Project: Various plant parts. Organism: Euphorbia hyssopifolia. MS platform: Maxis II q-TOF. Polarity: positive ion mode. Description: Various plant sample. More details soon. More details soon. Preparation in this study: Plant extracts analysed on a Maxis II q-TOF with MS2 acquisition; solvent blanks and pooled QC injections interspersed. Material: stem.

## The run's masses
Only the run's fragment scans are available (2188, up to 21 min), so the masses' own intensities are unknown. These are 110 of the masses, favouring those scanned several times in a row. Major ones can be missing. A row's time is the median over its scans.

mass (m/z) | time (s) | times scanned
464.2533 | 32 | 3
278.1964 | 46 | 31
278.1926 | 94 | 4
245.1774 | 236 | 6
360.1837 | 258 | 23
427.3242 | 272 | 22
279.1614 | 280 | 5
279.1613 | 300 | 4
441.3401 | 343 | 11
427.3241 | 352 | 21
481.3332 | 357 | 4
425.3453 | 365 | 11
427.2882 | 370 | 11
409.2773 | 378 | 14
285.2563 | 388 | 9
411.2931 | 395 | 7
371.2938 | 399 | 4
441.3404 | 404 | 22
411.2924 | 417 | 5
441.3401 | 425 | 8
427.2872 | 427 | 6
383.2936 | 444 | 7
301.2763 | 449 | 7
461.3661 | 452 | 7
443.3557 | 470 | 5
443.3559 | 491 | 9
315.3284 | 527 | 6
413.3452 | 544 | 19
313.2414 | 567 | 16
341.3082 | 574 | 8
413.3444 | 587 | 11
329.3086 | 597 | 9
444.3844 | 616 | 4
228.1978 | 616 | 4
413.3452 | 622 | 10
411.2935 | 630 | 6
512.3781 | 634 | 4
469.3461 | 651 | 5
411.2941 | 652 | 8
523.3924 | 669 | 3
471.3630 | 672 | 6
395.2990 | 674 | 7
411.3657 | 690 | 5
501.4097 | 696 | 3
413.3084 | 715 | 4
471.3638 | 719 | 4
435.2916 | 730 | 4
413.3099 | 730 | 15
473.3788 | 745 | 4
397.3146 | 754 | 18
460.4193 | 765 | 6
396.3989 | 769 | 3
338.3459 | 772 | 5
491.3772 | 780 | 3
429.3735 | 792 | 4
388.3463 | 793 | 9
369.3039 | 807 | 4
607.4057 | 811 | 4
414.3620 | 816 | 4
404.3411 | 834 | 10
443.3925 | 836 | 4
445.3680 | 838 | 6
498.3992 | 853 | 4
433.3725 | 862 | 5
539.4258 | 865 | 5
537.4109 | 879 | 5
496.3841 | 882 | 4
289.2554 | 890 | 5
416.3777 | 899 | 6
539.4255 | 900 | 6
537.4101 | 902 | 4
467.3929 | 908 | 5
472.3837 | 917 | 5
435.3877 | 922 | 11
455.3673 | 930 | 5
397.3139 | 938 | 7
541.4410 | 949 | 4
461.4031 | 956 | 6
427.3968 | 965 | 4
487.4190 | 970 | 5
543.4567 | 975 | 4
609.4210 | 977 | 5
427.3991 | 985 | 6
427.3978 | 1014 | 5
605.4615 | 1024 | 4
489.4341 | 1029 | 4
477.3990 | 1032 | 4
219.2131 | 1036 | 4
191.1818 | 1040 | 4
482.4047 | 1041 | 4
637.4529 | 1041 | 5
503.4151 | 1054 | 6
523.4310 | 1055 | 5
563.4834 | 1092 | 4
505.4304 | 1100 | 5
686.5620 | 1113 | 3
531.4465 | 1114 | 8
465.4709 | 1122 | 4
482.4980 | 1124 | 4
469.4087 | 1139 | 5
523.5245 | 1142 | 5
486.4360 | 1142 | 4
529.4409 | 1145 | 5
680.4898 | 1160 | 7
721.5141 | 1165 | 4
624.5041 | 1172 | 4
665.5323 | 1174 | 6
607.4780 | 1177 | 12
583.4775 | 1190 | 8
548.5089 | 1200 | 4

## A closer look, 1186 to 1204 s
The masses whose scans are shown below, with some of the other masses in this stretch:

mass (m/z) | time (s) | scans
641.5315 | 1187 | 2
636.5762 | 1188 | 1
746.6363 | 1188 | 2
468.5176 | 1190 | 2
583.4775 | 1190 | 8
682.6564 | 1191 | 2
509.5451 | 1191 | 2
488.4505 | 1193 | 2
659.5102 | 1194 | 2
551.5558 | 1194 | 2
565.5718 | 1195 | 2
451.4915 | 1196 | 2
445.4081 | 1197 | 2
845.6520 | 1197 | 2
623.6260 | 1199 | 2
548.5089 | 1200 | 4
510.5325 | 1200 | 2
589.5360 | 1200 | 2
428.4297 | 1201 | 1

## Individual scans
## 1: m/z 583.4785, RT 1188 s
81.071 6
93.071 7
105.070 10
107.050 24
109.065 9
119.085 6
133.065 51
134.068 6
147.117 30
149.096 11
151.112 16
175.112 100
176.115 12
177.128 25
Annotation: By mass alone: 93.071 C7H9+, 81.071 C6H9+.

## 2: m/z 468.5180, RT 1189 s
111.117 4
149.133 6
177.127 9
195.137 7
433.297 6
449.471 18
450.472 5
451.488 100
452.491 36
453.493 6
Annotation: Likely formula C31H62O ([M+NH4]+, ion C31H66NO+).
Peaks: 451.488 C31H63O+ (loss of NH3); 111.117 C8H15+

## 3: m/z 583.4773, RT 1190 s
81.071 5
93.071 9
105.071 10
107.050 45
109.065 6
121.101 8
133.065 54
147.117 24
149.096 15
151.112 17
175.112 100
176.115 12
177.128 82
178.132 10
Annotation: By mass alone: 93.071 C7H9+, 81.071 C6H9+.

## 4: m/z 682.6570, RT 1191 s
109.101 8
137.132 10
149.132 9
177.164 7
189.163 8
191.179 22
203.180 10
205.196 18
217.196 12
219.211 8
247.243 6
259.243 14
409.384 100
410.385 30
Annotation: Likely formula C46H80O2 ([M+NH4]+, ion C46H84NO2+).
Peaks: 409.384 C30H49+; 259.243 C19H31+; 247.243 C18H31+; 219.211 C16H27+; 217.196 C16H25+; 205.196 C15H25+; 203.180 C15H23+; 191.179 C14H23+; 189.163 C14H21+; 177.164 C13H21+; 137.132 C10H17+; 109.101 C8H13+

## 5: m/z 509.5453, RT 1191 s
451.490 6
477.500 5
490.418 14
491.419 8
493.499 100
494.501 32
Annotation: Best ion formula, uncertain: C33H69N2O+. Another ion of the same compound would help confirm this. Some main peaks are unassigned, so the spectrum may be mixed.

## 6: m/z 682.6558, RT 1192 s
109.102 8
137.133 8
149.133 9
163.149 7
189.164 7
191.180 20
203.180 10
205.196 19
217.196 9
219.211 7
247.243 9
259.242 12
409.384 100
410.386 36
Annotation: Likely formula C46H80O2 ([M+NH4]+, ion C46H84NO2+).
Peaks: 409.384 C30H49+; 259.242 C19H31+; 247.243 C18H31+; 219.211 C16H27+; 217.196 C16H25+; 205.196 C15H25+; 203.180 C15H23+; 191.180 C14H23+; 189.164 C14H21+; 163.149 C12H19+; 137.133 C10H17+; 109.102 C8H13+

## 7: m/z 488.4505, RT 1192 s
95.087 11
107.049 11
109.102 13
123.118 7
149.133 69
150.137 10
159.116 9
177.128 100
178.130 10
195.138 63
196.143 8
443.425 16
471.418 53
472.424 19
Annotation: Best ion formula, uncertain: C32H58NO2+.
Peaks: 471.418 C32H55O2+ (loss of NH3); 443.425 C31H55O+ (loss of CH3NO); 195.138 C12H19O2+; 177.128 C12H17O+; 159.116 C12H15+; 109.102 C8H13+; 107.049 C7H7O+; 95.087 C7H11+

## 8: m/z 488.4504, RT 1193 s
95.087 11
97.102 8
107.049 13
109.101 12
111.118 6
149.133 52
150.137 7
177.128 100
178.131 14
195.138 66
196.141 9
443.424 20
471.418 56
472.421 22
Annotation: Best ion formula, uncertain: C32H58NO2+.
Peaks: 471.418 C32H55O2+ (loss of NH3); 443.424 C31H55O+ (loss of CH3NO); 195.138 C12H19O2+; 177.128 C12H17O+; 111.118 C8H15+; 109.101 C8H13+; 107.049 C7H7O+; 97.102 C7H13+; 95.087 C7H11+

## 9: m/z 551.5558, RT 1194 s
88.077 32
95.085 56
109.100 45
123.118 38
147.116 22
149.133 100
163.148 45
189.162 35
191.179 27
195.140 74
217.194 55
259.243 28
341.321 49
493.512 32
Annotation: By mass alone: 88.077 C4H10NO+.

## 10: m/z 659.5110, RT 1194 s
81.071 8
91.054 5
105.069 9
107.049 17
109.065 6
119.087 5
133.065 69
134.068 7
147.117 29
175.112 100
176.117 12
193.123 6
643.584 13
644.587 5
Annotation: By mass alone: 81.071 C6H9+. Candidate ion formulas, none certain: C36H72N2O6P+ 0.09.

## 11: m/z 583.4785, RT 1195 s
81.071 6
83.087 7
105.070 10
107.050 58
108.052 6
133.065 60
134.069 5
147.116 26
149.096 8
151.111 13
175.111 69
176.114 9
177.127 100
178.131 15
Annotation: By mass alone: 83.087 C6H11+, 81.071 C6H9+.

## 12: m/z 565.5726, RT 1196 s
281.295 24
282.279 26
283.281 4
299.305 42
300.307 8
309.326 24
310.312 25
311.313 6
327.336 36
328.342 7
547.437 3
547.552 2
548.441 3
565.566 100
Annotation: [M+H]+ of C36H72N2O2; probably N-[2-(hexadecanoylamino)ethyl]octadecanamide, CCCCCCCCCCCCCCCCCC(=O)NCCNC(=O)CCCCCCCCCCCCCCC or a near isomer.
Peaks: 565.566 C36H73N2O2+ (precursor); 547.552 C36H71N2O+ (loss of H2O); 327.336 C20H43N2O+; 310.312 C20H40NO+; 309.326 C20H41N2+; 299.305 C18H39N2O+; 282.279 C18H36NO+; 281.295 C18H37N2+

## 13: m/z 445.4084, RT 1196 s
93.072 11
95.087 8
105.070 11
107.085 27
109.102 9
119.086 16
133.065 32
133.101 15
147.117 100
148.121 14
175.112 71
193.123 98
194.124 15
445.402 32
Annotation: Composition C30H53O2+; not identified further.
Peaks: 445.402 C30H53O2+ (precursor); 193.123 C12H17O2+; 175.112 C12H15O+; 133.101 C10H13+; 133.065 C9H9O+; 119.086 C9H11+; 109.102 C8H13+; 107.085 C8H11+; 105.070 C8H9+; 95.087 C7H11+; 93.072 C7H9+

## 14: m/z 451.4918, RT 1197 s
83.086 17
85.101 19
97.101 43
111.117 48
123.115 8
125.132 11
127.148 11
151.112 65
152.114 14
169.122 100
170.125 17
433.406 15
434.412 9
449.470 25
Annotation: Best ion formula, uncertain: C31H63O+.

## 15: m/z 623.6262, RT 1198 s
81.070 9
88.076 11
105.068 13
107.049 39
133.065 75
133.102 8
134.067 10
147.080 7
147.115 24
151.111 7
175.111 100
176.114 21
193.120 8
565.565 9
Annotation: By mass alone: 88.076 C4H10NO+.

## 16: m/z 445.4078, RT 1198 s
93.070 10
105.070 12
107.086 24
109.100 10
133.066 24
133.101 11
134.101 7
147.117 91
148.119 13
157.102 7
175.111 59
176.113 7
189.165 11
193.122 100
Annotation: Composition C30H53O2+; not identified further.
Peaks: 193.122 C12H17O2+; 189.165 C14H21+; 175.111 C12H15O+; 157.102 C12H13+; 133.101 C10H13+; 133.066 C9H9O+; 109.100 C8H13+; 107.086 C8H11+; 105.070 C8H9+; 93.070 C7H9+

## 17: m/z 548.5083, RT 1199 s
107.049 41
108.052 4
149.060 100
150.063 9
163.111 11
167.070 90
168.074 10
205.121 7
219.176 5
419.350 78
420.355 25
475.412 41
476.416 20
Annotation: [M+NH4]+ of C35H62O3; probably Irganox 1076, CCCCCCCCCCCCCCCCCCOC(=O)CCc1cc(C(C)(C)C)c(O)c(C(C)(C)C)c1 or a near isomer. Likely class: Fatty Acyls.
Peaks: 475.412 C31H55O3+ (loss of C4H11N); 419.350 C27H47O3+; 219.176 C15H23O+; 205.121 C13H17O2+; 167.070 C9H11O3+; 163.111 C11H15O+; 149.060 C9H9O2+; 107.049 C7H7O+

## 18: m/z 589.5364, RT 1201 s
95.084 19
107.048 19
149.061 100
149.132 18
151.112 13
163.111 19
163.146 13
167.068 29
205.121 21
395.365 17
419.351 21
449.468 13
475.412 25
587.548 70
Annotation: Best ion formula, uncertain: C37H69N2O3+. Another ion of the same compound would help confirm this.
Peaks: 475.412 C31H55O3+; 449.468 C31H61O+; 419.351 C27H47O3+; 395.365 C24H47N2O2+; 205.121 C13H17O2+; 163.146 C12H19+; 163.111 C11H15O+; 151.112 C10H15O+; 149.061 C9H9O2+; 107.048 C7H7O+; 95.084 C7H11+

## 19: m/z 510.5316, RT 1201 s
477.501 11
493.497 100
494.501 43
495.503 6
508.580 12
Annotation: Best ion formula, uncertain: C33H68NO2+.
Structure candidates for C33H64O2 [M+NH4]+, most likely first: Tritriacontane-12,14-dione, CCCCCCCCCCCCCCCCCCCC(=O)CC(=O)CCCCCCCCCCC, p=11%; none of these, p=89%
Peaks: 493.497 C33H65O2+ (loss of NH3)

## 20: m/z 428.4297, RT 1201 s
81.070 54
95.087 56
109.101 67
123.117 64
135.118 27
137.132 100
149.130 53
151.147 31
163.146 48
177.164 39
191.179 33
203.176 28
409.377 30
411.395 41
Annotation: Composition C30H54N+; not identified further.
Peaks: 411.395 C30H51+ (loss of NH3); 191.179 C14H23+; 177.164 C13H21+; 163.146 C12H19+; 151.147 C11H19+; 137.132 C10H17+; 135.118 C10H15+; 109.101 C8H13+; 95.087 C7H11+; 81.070 C6H9+

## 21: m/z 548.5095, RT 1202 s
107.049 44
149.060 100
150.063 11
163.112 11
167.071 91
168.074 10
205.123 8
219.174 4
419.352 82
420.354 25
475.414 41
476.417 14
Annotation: [M+NH4]+ of C35H62O3; probably Irganox 1076, CCCCCCCCCCCCCCCCCCOC(=O)CCc1cc(C(C)(C)C)c(O)c(C(C)(C)C)c1 or a near isomer. Likely class: Fatty Acyls.
Peaks: 475.414 C31H55O3+ (loss of C4H11N); 419.352 C27H47O3+; 219.174 C15H23O+; 205.123 C13H17O2+; 167.071 C9H11O3+; 163.112 C11H15O+; 149.060 C9H9O2+; 107.049 C7H7O+

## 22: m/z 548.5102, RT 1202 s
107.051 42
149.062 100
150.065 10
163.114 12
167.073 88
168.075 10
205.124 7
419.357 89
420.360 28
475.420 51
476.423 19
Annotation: Composition C35H66NO3+; not identified further.

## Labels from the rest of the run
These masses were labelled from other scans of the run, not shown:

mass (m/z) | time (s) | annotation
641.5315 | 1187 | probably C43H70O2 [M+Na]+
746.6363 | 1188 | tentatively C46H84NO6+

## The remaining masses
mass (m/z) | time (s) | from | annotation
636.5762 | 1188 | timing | probably [M+NH4]+ of the molecule that gives 641.5315 (C43H70O2)
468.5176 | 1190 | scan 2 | probably C31H62O [M+NH4]+
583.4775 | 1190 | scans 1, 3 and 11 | no label
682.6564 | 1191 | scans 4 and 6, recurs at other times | probably C46H80O2 [M+NH4]+ (perhaps background, or a peak's tail)
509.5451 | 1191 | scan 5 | tentatively C33H69N2O+ (the spectrum may be mixed)
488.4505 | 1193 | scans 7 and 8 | tentatively C32H58NO2+
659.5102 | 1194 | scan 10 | no label
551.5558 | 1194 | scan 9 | no label
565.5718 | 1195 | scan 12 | likely N-[2-(hexadecanoylamino)ethyl]octadecanamide or an isomer, C36H72N2O2 [M+H]+, usually a lab contaminant
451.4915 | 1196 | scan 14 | tentatively C31H63O+
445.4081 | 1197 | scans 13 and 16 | C30H53O2+
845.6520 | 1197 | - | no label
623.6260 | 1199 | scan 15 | no label
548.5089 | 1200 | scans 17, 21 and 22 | likely Irganox 1076 or an isomer, C35H62O3 [M+NH4]+, usually a lab contaminant
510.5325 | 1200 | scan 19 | tentatively C33H68NO2+
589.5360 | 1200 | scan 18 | tentatively C37H69N2O3+
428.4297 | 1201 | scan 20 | C30H54N+

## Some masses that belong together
- At 1187 s, 2 masses probably come from one molecule, C43H70O2: 641.5315 [M+Na]+ and 636.5762 [M+NH4]+.